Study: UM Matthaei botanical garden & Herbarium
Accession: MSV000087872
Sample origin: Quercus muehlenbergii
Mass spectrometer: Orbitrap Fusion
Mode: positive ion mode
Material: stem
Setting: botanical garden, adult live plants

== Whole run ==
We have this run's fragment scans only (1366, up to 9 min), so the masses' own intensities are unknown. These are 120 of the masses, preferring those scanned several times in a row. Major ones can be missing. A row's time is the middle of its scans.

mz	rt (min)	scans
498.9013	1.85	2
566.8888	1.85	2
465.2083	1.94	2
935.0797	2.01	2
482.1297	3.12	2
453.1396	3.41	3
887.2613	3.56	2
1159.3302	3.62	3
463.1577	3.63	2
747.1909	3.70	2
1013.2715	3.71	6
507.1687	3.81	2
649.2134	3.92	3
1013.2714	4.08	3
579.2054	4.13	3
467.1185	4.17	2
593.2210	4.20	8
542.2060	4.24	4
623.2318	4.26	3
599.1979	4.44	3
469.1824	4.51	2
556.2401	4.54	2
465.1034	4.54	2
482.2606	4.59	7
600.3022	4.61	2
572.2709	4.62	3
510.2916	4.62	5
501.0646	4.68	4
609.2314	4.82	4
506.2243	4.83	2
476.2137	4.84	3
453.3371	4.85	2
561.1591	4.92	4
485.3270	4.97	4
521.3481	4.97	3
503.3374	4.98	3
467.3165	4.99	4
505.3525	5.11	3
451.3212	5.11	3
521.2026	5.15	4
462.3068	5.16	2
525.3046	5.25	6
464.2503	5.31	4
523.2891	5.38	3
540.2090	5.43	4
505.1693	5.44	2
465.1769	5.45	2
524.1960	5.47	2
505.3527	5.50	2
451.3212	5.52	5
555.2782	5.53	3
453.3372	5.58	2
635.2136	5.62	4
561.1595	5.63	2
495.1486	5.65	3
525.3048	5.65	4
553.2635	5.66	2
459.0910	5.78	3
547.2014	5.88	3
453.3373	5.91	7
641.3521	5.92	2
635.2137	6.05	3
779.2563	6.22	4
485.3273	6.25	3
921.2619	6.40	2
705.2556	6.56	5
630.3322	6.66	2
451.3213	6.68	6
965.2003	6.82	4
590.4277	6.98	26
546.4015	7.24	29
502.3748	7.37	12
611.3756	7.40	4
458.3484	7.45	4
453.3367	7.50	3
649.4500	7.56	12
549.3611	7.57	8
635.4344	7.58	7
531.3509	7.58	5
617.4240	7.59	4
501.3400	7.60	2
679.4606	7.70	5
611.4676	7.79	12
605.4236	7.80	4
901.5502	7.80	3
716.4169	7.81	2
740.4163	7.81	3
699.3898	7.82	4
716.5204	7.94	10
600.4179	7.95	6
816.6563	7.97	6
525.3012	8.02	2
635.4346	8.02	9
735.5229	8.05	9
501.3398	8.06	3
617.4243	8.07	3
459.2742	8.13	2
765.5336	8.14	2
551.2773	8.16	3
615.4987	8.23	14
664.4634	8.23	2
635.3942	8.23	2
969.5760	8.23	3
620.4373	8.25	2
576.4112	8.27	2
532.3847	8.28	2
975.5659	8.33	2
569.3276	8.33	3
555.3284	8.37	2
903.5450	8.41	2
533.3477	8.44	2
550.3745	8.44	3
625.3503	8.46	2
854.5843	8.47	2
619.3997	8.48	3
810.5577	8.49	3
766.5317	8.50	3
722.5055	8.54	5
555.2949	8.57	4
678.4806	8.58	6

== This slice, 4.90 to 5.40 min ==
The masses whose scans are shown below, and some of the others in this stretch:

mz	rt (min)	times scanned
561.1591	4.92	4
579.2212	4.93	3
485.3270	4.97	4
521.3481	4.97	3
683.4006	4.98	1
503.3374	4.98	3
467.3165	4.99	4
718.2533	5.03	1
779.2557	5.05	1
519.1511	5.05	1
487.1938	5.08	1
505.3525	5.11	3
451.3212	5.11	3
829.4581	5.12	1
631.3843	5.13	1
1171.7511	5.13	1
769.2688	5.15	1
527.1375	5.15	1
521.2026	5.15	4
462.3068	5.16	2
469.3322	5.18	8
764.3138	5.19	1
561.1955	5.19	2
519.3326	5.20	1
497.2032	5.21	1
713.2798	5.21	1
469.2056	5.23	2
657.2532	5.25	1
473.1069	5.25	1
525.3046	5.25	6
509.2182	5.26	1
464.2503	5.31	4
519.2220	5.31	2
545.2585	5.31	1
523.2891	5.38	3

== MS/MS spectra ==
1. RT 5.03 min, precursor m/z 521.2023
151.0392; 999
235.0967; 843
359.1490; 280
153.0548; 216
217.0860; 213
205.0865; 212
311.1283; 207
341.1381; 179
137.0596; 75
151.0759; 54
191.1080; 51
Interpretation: Likely formula C26H32O11 ([M+H]+, ion C26H33O11+). Likely class: Lignan glycosides.
Annotated peaks:
137.0596 C8H9O2+
151.0392 C8H7O3+
151.0759 C9H11O2+
153.0548 C8H9O3+
205.0865 C12H13O3+
217.0860 C13H13O3+
235.0967 C13H15O4+
311.1283 C19H19O4+
341.1381 C20H21O5+
359.1490 C20H23O6+

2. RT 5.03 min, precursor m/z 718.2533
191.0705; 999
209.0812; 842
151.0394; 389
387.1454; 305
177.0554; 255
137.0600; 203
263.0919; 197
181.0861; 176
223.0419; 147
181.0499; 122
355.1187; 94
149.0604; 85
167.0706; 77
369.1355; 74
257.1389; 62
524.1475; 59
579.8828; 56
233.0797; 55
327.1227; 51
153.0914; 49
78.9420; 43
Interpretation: Candidate ion formulas, none certain: C29H45NNaO18+ 0.44; C31H44NO18+ 0.19. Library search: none.

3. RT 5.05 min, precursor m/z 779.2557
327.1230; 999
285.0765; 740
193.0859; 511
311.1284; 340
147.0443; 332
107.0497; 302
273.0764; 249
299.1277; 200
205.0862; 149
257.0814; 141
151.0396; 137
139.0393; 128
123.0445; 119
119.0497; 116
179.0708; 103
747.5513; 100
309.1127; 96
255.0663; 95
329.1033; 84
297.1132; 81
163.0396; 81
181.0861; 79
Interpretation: Tentative composition C33H47O21+. A better scan would help confirm this.
Annotated peaks:
107.0497 C7H7O+
119.0497 C8H7O+
123.0445 C7H7O2+
139.0393 C7H7O3+
147.0443 C9H7O2+
151.0396 C8H7O3+
163.0396 C9H7O3+
179.0708 C10H11O3+
181.0861 C10H13O3+
193.0859 C11H13O3+
205.0862 C12H13O3+
255.0663 C15H11O4+
257.0814 C15H13O4+
273.0764 C15H13O5+
285.0765 C16H13O5+
297.1132 C18H17O4+
299.1277 C18H19O4+
309.1127 C19H17O4+
311.1284 C19H19O4+
327.1230 C19H19O5+
329.1033 C18H17O6+

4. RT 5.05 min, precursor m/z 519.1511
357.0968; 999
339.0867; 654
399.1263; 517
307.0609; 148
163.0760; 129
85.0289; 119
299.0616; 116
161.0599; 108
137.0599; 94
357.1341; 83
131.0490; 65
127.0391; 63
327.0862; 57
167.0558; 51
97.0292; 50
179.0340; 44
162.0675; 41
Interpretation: Likely formula C25H26O12 ([M+H]+, ion C25H27O12+). Likely class: Coumarinolignans.
Annotated peaks:
85.0289 C4H5O2+
97.0292 C5H5O2+
127.0391 C6H7O3+
131.0490 C9H7O+
137.0599 C8H9O2+
161.0599 C10H9O2+
163.0760 C10H11O2+
167.0558 C5H11O6+
179.0340 C9H7O4+
299.0616 C9H15O11+
307.0609 C18H11O5+
327.0862 C18H15O6+
339.0867 C19H15O6+
357.0968 C19H17O7+
357.1341 C20H21O6+

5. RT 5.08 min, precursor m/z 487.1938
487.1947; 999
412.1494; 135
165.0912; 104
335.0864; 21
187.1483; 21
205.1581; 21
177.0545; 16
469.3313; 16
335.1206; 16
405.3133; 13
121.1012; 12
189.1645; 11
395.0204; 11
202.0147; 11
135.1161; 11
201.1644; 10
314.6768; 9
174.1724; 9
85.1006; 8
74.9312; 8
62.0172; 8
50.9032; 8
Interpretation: Likely formula C21H27NO11 ([M+NH4]+, ion C21H31N2O11+). Likely class: Organooxygen compounds. A better scan would help confirm this.
Annotated peaks:
85.1006 C6H13+
121.1012 C9H13+
135.1161 C10H15+
165.0912 C10H13O2+
177.0545 C10H9O3+
187.1483 C14H19+
189.1645 C14H21+
201.1644 C15H21+
205.1581 C14H21O+
335.0864 C12H17NO10+•
335.1206 C13H21NO9+•
412.1494 C18H24N2O9+•
487.1947 precursor

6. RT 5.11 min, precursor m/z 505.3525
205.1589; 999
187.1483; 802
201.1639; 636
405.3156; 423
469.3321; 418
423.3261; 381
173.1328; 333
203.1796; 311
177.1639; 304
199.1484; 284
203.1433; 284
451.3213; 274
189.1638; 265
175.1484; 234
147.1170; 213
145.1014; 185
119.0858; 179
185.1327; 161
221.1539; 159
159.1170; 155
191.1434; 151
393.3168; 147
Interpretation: Likely formula C30H48O6 ([M+H]+, ion C30H49O6+). Likely class: Prenol lipids.
Chance of each structure for C30H48O6 [M+H]+:
Myrianthic acid, CC1CCC2(C(=O)O)CCC3(C)C(=CCC4C5(C)CC(O)C(O)C(C)(CO)C5CCC43C)C2C1(C)O 15%
Arjungenin, CC1(C)CCC2(C(=O)O)CCC3(C)C(=CCC4C5(C)CC(O)C(O)C(C)(CO)C5CCC43C)C2C1O 10%
1,2,3,19-Tetrahydroxyurs-12-en-28-oic acid, CC1CCC2(C(=O)O)CCC3(C)C(=CCC4C5(C)C(O)C(O)C(O)C(C)(C)C5CCC43C)C2C1(C)O 4%
something else 71%
Annotated peaks:
119.0858 C9H11+
145.1014 C11H13+
147.1170 C11H15+
159.1170 C12H15+
173.1328 C13H17+
175.1484 C13H19+
177.1639 C13H21+
185.1327 C14H17+
187.1483 C14H19+
189.1638 C14H21+
191.1434 C13H19O+
199.1484 C15H19+
201.1639 C15H21+
203.1433 C14H19O+
203.1796 C15H23+
205.1589 C14H21O+
221.1539 C14H21O2+
393.3168 C28H41O+
405.3156 C29H41O+
423.3261 C29H43O2+
451.3213 C30H43O3+ loss of 3 H2O
469.3321 C30H45O4+ loss of 2 H2O

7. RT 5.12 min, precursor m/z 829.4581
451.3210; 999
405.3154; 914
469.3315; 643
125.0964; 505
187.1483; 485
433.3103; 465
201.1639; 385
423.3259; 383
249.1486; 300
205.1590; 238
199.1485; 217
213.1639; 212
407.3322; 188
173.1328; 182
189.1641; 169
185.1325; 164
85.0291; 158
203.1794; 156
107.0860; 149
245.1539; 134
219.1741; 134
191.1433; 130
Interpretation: Tentatively CC1(C)CCC2(C(=O)OC3OC(CO)C(O)C(O)C3O)CCC3(C)C(=CCC4C5(C)CC(O)C(OC6OC(CO)C(O)C(O)C6O)C(C)(CO)C5CCC43C)C2C1O or a related isomer (C42H68O16, [M+H]+).
Annotated peaks:
85.0291 C4H5O2+
107.0860 C8H11+
125.0964 C8H13O+
173.1328 C13H17+
185.1325 C14H17+
187.1483 C14H19+
189.1641 C14H21+
191.1433 C13H19O+
199.1485 C15H19+
201.1639 C15H21+
203.1794 C15H23+
205.1590 C14H21O+
213.1639 C16H21+
219.1741 C15H23O+
245.1539 C16H21O2+
249.1486 C15H21O3+
405.3154 C29H41O+
407.3322 C29H43O+
423.3259 C29H43O2+
433.3103 C30H41O2+
451.3210 C30H43O3+
469.3315 C30H45O4+

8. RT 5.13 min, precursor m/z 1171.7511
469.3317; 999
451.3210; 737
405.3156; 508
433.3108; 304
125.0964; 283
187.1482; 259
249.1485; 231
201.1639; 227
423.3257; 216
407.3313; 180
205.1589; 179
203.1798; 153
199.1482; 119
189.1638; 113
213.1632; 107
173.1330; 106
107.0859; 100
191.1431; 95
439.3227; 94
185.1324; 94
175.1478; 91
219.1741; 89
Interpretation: Small ions: 173.1330 C13H17+, 125.0964 C8H13O+, 107.0859 C8H11+. No confident formula. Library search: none.

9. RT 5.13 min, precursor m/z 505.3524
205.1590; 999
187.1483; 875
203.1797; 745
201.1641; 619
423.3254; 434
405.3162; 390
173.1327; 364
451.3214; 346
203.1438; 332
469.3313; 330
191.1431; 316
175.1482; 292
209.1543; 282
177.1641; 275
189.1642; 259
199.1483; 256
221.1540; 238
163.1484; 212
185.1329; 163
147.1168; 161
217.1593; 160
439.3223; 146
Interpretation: Likely formula C30H48O6 ([M+H]+, ion C30H49O6+).
Chance of each structure for C30H48O6 [M+H]+:
Myrianthic acid, CC1CCC2(C(=O)O)CCC3(C)C(=CCC4C5(C)CC(O)C(O)C(C)(CO)C5CCC43C)C2C1(C)O 15%
Arjungenin, CC1(C)CCC2(C(=O)O)CCC3(C)C(=CCC4C5(C)CC(O)C(O)C(C)(CO)C5CCC43C)C2C1O 10%
1,2,3,19-Tetrahydroxyurs-12-en-28-oic acid, CC1CCC2(C(=O)O)CCC3(C)C(=CCC4C5(C)C(O)C(O)C(O)C(C)(C)C5CCC43C)C2C1(C)O 4%
something else 71%
Annotated peaks:
147.1168 C11H15+
163.1484 C12H19+
173.1327 C13H17+
175.1482 C13H19+
177.1641 C13H21+
185.1329 C14H17+
187.1483 C14H19+
189.1642 C14H21+
191.1431 C13H19O+
199.1483 C15H19+
201.1641 C15H21+
203.1438 C14H19O+
203.1797 C15H23+
205.1590 C14H21O+
209.1543 C13H21O2+
217.1593 C15H21O+
221.1540 C14H21O2+
405.3162 C29H41O+
423.3254 C29H43O2+
439.3223 C29H43O3+
451.3214 C30H43O3+ loss of 3 H2O
469.3313 C30H45O4+ loss of 2 H2O

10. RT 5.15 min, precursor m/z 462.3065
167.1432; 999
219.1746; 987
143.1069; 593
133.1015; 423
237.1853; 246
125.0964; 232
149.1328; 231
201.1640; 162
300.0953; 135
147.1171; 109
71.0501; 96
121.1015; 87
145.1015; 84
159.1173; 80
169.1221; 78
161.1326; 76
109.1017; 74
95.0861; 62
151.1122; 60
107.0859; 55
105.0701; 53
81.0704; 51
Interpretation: Likely formula C23H40O8 ([M+NH4]+, ion C23H44NO8+).
Annotated peaks:
71.0501 C4H7O+
81.0704 C6H9+
95.0861 C7H11+
105.0701 C8H9+
107.0859 C8H11+
109.1017 C8H13+
121.1015 C9H13+
125.0964 C8H13O+
133.1015 C10H13+
143.1069 C8H15O2+
145.1015 C11H13+
147.1171 C11H15+
149.1328 C11H17+
151.1122 C10H15O+
159.1173 C12H15+
161.1326 C12H17+
167.1432 C11H19O+
169.1221 C10H17O2+
201.1640 C15H21+
219.1746 C15H23O+
237.1853 C15H25O2+

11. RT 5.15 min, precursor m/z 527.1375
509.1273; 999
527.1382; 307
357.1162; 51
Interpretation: Tentative composition C21H28NaO14+.
Annotated peaks:
357.1162 C14H22NaO9+
509.1273 C21H26NaO13+ loss of H2O
527.1382 precursor

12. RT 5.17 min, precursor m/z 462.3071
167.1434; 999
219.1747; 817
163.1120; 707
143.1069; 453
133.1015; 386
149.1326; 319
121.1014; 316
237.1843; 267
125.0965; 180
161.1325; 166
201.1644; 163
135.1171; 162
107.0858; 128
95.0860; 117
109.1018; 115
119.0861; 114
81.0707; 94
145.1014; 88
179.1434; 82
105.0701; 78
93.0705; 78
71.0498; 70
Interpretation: Likely formula C23H40O8 ([M+NH4]+, ion C23H44NO8+).
Annotated peaks:
71.0498 C4H7O+
81.0707 C6H9+
93.0705 C7H9+
95.0860 C7H11+
105.0701 C8H9+
107.0858 C8H11+
109.1018 C8H13+
119.0861 C9H11+
121.1014 C9H13+
125.0965 C8H13O+
133.1015 C10H13+
135.1171 C10H15+
143.1069 C8H15O2+
145.1014 C11H13+
149.1326 C11H17+
161.1325 C12H17+
163.1120 C11H15O+
167.1434 C11H19O+
179.1434 C12H19O+
201.1644 C15H21+
219.1747 C15H23O+
237.1843 C15H25O2+

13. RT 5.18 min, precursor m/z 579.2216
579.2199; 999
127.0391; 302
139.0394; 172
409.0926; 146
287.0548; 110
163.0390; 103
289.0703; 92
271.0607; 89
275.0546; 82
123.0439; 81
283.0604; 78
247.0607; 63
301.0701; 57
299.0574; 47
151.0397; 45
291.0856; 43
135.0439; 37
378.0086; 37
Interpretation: Tentative composition C30H36NaO10+.
Annotated peaks:
123.0439 C7H7O2+
127.0391 C6H7O3+
135.0439 C8H7O2+
139.0394 C7H7O3+
151.0397 C8H7O3+
163.0390 C9H7O3+
247.0607 C13H11O5+
271.0607 C15H11O5+
275.0546 C14H11O6+
283.0604 C16H11O5+
287.0548 C15H11O6+
289.0703 C15H13O6+
409.0926 C22H17O8+
579.2199 precursor

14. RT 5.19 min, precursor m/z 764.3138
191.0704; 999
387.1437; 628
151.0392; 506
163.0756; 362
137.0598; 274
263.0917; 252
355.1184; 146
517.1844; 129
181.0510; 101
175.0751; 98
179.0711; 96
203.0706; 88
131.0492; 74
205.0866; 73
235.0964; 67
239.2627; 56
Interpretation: Tentatively COc1cc(C2OC(c3cc(OC)c(OC(CO)C(O)c4ccc(OC5OC(CO)C(O)C(O)C5O)c(OC)c4)c(OC)c3)C3COCC23)ccc1O or a related isomer (C37H46O16, [M+NH4]+). Likely class: Lignan glycosides.
Annotated peaks:
131.0492 C9H7O+
137.0598 C8H9O2+
151.0392 C8H7O3+
163.0756 C10H11O2+
175.0751 C11H11O2+
179.0711 C10H11O3+
191.0704 C11H11O3+
203.0706 C12H11O3+
205.0866 C12H13O3+
235.0964 C13H15O4+
263.0917 C14H15O5+
355.1184 C20H19O6+
387.1437 C21H23O7+

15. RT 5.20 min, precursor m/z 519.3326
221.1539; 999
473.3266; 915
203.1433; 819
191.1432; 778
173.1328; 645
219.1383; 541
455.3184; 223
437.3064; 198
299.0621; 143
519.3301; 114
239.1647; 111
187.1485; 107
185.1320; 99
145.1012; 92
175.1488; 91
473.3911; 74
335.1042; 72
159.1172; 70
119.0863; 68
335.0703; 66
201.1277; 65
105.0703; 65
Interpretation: Tentatively CC1(C)CCC2(C(=O)O)CCC3(C)C(=CCC4C5(C)CC(O)C(O)C(C)(C(=O)O)C5CCC43C)C2C1O or a related isomer (C30H46O7, [M+H]+).
Annotated peaks:
105.0703 C8H9+
119.0863 C9H11+
145.1012 C11H13+
159.1172 C12H15+
173.1328 C13H17+
175.1488 C13H19+
185.1320 C14H17+
187.1485 C14H19+
191.1432 C13H19O+
201.1277 C14H17O+
203.1433 C14H19O+
219.1383 C14H19O2+
221.1539 C14H21O2+
239.1647 C14H23O3+
437.3064 C29H41O3+
455.3184 C29H43O4+ loss of CH2O2 + H2O
473.3266 C29H45O5+ loss of CH2O2
519.3301 precursor

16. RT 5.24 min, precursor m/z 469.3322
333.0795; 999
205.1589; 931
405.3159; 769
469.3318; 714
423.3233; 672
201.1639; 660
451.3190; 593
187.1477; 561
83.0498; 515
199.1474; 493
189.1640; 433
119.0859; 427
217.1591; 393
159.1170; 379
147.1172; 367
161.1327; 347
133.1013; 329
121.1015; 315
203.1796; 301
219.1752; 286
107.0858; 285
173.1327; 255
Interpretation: Ion formula C30H45O4+; adduct and structure open. Likely class: Prenol lipids.
Annotated peaks:
83.0498 C5H7O+
107.0858 C8H11+
119.0859 C9H11+
121.1015 C9H13+
133.1013 C10H13+
147.1172 C11H15+
159.1170 C12H15+
161.1327 C12H17+
173.1327 C13H17+
187.1477 C14H19+
189.1640 C14H21+
199.1474 C15H19+
201.1639 C15H21+
203.1796 C15H23+
205.1589 C14H21O+
217.1591 C15H21O+
219.1752 C15H23O+
405.3159 C29H41O+ loss of CH2O2 + H2O
451.3190 C30H43O3+ loss of H2O
469.3318 precursor

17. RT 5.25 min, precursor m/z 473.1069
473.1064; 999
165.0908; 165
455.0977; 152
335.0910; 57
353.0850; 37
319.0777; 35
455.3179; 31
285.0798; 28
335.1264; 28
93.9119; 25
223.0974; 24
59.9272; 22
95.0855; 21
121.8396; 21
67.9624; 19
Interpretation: Tentative composition C21H22NaO11+. A better scan would help confirm this.
Annotated peaks:
95.0855 C7H11+
165.0908 C10H13O2+
223.0974 C12H15O4+
319.0777 C14H16NaO7+
353.0850 C14H18NaO9+
455.0977 C21H20NaO10+ loss of H2O
473.1064 precursor

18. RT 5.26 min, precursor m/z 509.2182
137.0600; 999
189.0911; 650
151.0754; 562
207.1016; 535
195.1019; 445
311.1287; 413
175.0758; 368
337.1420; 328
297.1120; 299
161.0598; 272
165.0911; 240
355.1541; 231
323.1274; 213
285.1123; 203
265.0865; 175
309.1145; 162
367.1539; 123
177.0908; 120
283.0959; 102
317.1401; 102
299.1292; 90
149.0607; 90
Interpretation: Likely formula C29H32O8 ([M+H]+, ion C29H33O8+).
Annotated peaks:
137.0600 C8H9O2+
149.0607 C9H9O2+
151.0754 C9H11O2+
161.0598 C10H9O2+
165.0911 C10H13O2+
175.0758 C11H11O2+
177.0908 C11H13O2+
189.0911 C12H13O2+
195.1019 C11H15O3+
207.1016 C12H15O3+
265.0865 C17H13O3+
283.0959 C17H15O4+
285.1123 C17H17O4+
297.1120 C18H17O4+
299.1292 C18H19O4+
311.1287 C19H19O4+
317.1401 C18H21O5+
323.1274 C20H19O4+
355.1541 C21H23O5+
367.1539 C22H23O5+

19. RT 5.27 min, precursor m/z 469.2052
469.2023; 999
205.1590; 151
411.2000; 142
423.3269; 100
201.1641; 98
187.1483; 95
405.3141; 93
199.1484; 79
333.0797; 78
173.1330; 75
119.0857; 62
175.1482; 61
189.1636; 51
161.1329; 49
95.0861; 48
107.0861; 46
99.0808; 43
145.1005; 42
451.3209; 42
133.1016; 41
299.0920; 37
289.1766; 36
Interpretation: Losses from the precursor: C12H20O10 to 145.1005. Small ions: 173.1330 C13H17+, 161.1329 C12H17+, 145.1005 C11H13+, 133.1016 C10H13+, 119.0857 C9H11+, 107.0861 C8H11+, 99.0808 C6H11O+, 95.0861 C7H11+. No confident formula. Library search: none.

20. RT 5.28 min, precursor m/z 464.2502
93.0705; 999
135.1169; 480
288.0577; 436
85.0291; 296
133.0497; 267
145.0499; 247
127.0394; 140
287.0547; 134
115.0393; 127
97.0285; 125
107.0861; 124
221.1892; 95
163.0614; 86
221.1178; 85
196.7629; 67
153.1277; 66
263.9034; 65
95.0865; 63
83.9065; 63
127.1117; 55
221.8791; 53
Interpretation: Tentatively CC1(C)C2CC=C(COC3OC(COC4OCC(O)C(O)C4O)C(O)C(O)C3O)C1C2 or a related isomer (C21H34O10, [M+NH4]+). Likely class: Prenol lipids.
Annotated peaks:
85.0291 C4H5O2+
93.0705 C7H9+
95.0865 C7H11+
97.0285 C5H5O2+
107.0861 C8H11+
115.0393 C5H7O3+
127.0394 C6H7O3+
127.1117 C8H15O+
133.0497 C5H9O4+
135.1169 C10H15+
145.0499 C6H9O4+
153.1277 C10H17O+
221.1178 C13H17O3+
221.1892 C15H25O+

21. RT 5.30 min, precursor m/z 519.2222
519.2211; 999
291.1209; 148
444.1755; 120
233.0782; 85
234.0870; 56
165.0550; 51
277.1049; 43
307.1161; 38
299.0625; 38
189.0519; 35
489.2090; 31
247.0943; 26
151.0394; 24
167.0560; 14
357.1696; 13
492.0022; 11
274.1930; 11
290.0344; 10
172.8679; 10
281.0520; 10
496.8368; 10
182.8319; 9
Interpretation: Ion formula C27H35O10+; adduct and structure open. A better scan would help confirm this.

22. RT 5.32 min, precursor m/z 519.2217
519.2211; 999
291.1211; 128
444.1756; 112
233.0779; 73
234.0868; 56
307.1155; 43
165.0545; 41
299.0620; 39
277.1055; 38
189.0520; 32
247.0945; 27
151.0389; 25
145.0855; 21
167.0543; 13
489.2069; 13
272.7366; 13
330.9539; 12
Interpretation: Ion formula C27H35O10+; adduct and structure open. A better scan would help confirm this.

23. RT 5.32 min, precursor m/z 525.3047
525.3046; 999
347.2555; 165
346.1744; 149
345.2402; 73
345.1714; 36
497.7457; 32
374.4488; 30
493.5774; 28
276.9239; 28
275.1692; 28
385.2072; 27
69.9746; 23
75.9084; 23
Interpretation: Likely formula C26H46O9 ([M+Na]+, ion C26H46NaO9+). A better scan would help confirm this.
Annotated peaks:
345.2402 C20H34NaO3+
347.2555 C20H36NaO3+
525.3046 precursor

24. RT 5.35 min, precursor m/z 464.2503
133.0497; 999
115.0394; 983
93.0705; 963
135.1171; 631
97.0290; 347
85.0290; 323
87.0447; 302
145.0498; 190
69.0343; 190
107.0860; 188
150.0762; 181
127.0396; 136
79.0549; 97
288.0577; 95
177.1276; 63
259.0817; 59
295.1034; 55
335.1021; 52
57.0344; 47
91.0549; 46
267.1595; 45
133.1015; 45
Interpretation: Likely formula C21H34O10 ([M+NH4]+, ion C21H38NO10+). Likely class: Prenol lipids.
Chance of each structure for C21H34O10 [M+NH4]+:
CC1(C)C2CC=C(COC3OC(COC4OCC(O)(CO)C4O)C(O)C(O)C3O)C1C2 7%
CC1(C)C2CC=C(COC3OC(COC4OC(CO)C(O)C4O)C(O)C(O)C3O)C1C2 6%
CC1(C)C2C=C(COC3OC(COC4OCC(O)(CO)C4O)C(O)C(O)C3O)CC1C2 6%
CC1(C)C2CC=C(COC3OC(COC4OCC(O)C(O)C4O)C(O)C(O)C3O)C1C2 5%
something else 76%
Annotated peaks:
57.0344 C3H5O+
69.0343 C4H5O+
79.0549 C6H7+
85.0290 C4H5O2+
87.0447 C4H7O2+
91.0549 C7H7+
93.0705 C7H9+
97.0290 C5H5O2+
107.0860 C8H11+
115.0394 C5H7O3+
127.0396 C6H7O3+
133.0497 C5H9O4+
133.1015 C10H13+
135.1171 C10H15+
145.0498 C6H9O4+
150.0762 C5H12NO4+
177.1276 C12H17O+
259.0817 C11H15O7+
267.1595 C15H23O4+
295.1034 C11H19O9+

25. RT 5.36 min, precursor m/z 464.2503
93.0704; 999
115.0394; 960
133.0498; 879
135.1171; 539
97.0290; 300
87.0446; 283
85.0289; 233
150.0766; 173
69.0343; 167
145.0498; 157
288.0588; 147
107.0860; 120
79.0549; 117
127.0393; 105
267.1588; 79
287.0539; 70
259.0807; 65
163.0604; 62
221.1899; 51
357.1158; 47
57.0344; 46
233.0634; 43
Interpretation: Likely formula C21H34O10 ([M+NH4]+, ion C21H38NO10+). Likely class: Prenol lipids.
Chance of each structure for C21H34O10 [M+NH4]+:
CC1(C)C2CC=C(COC3OC(COC4OCC(O)(CO)C4O)C(O)C(O)C3O)C1C2 7%
CC1(C)C2CC=C(COC3OC(COC4OC(CO)C(O)C4O)C(O)C(O)C3O)C1C2 6%
CC1(C)C2C=C(COC3OC(COC4OCC(O)(CO)C4O)C(O)C(O)C3O)CC1C2 6%
CC1(C)C2CC=C(COC3OC(COC4OCC(O)C(O)C4O)C(O)C(O)C3O)C1C2 5%
something else 76%
Annotated peaks:
57.0344 C3H5O+
69.0343 C4H5O+
79.0549 C6H7+
85.0289 C4H5O2+
87.0446 C4H7O2+
93.0704 C7H9+
97.0290 C5H5O2+
107.0860 C8H11+
115.0394 C5H7O3+
127.0393 C6H7O3+
133.0498 C5H9O4+
135.1171 C10H15+
145.0498 C6H9O4+
150.0766 C5H12NO4+
163.0604 C6H11O5+
221.1899 C15H25O+
259.0807 C11H15O7+
267.1588 C15H23O4+

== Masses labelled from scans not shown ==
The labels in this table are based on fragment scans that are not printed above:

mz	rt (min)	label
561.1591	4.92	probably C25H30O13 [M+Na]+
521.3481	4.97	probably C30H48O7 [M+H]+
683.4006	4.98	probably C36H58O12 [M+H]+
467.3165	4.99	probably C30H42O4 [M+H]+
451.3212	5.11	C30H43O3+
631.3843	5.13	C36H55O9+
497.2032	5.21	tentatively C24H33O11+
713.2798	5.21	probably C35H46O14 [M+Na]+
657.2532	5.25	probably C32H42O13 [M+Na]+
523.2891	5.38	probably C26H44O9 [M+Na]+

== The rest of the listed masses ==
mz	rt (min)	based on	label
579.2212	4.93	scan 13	tentatively C30H36NaO10+
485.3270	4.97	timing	probably [M+H-2H2O]+ of the molecule that gives 521.3481 (C30H48O7)
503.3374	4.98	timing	probably [M+H-H2O]+ of the molecule that gives 521.3481 (C30H48O7)
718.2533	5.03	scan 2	not assigned
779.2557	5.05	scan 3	tentatively C33H47O21+
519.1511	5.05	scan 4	probably C25H26O12 [M+H]+
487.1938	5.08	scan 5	probably C21H27NO11 [M+NH4]+
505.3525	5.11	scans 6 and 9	probably C30H48O6 [M+H]+
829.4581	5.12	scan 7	tentatively CC1(C)CCC2(C(=O)OC3OC(CO)C(O)C(O)C3O)CCC3(C)C(=CCC4C5(C)CC(O)C(OC6OC(CO)C(O)C(O)C6O)C(C)(CO)C5CCC43C)C2C1O or an isomer, C42H68O16 [M+H]+
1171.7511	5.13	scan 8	not assigned
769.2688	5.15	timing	probably [M+Na]+ of the molecule that gives 764.3138 (C37H46O16)
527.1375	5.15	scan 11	tentatively C21H28NaO14+
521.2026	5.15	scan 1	probably C26H32O11 [M+H]+
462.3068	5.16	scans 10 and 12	probably C23H40O8 [M+NH4]+
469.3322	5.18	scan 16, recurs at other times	C30H45O4+ (perhaps background, or a peak's tail)
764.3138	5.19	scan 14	tentatively COc1cc(C2OC(c3cc(OC)c(OC(CO)C(O)c4ccc(OC5OC(CO)C(O)C(O)C5O)c(OC)c4)c(OC)c3)C3COCC23)ccc1O or an isomer, C37H46O16 [M+NH4]+
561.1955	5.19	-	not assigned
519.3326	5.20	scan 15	tentatively CC1(C)CCC2(C(=O)O)CCC3(C)C(=CCC4C5(C)CC(O)C(O)C(C)(C(=O)O)C5CCC43C)C2C1O or an isomer, C30H46O7 [M+H]+
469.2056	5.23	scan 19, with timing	probably [M+Na]+ of the molecule that gives 464.2503 (C21H34O10)
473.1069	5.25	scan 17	tentatively C21H22NaO11+
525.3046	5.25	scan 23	probably C26H46O9 [M+Na]+
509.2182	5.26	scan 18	probably C29H32O8 [M+H]+
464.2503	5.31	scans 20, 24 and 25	tentatively CC1(C)C2CC=C(COC3OC(COC4OCC(O)C(O)C4O)C(O)C(O)C3O)C1C2 or an isomer, C21H34O10 [M+NH4]+
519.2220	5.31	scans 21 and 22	probably C27H35O10+
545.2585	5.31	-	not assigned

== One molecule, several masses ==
- At 4.97 min, 3 masses probably come from one molecule, C30H48O7: 521.3481 [M+H]+, 503.3374 [M+H-H2O]+ and 485.3270 [M+H-2H2O]+.
- At 5.19 min, 2 masses probably come from one molecule, tentatively COc1cc(C2OC(c3cc(OC)c(OC(CO)C(O)c4ccc(OC5OC(CO)C(O)C(O)C5O)c(OC)c4)c(OC)c3)C3COCC23)ccc1O or an isomer (C37H46O16): 764.3138 [M+NH4]+ and 769.2688 [M+Na]+.
- At 5.31 min, 2 masses probably come from one molecule, tentatively CC1(C)C2CC=C(COC3OC(COC4OCC(O)C(O)C4O)C(O)C(O)C3O)C1C2 or an isomer (C21H34O10): 464.2503 [M+NH4]+ and 469.2056 [M+Na]+.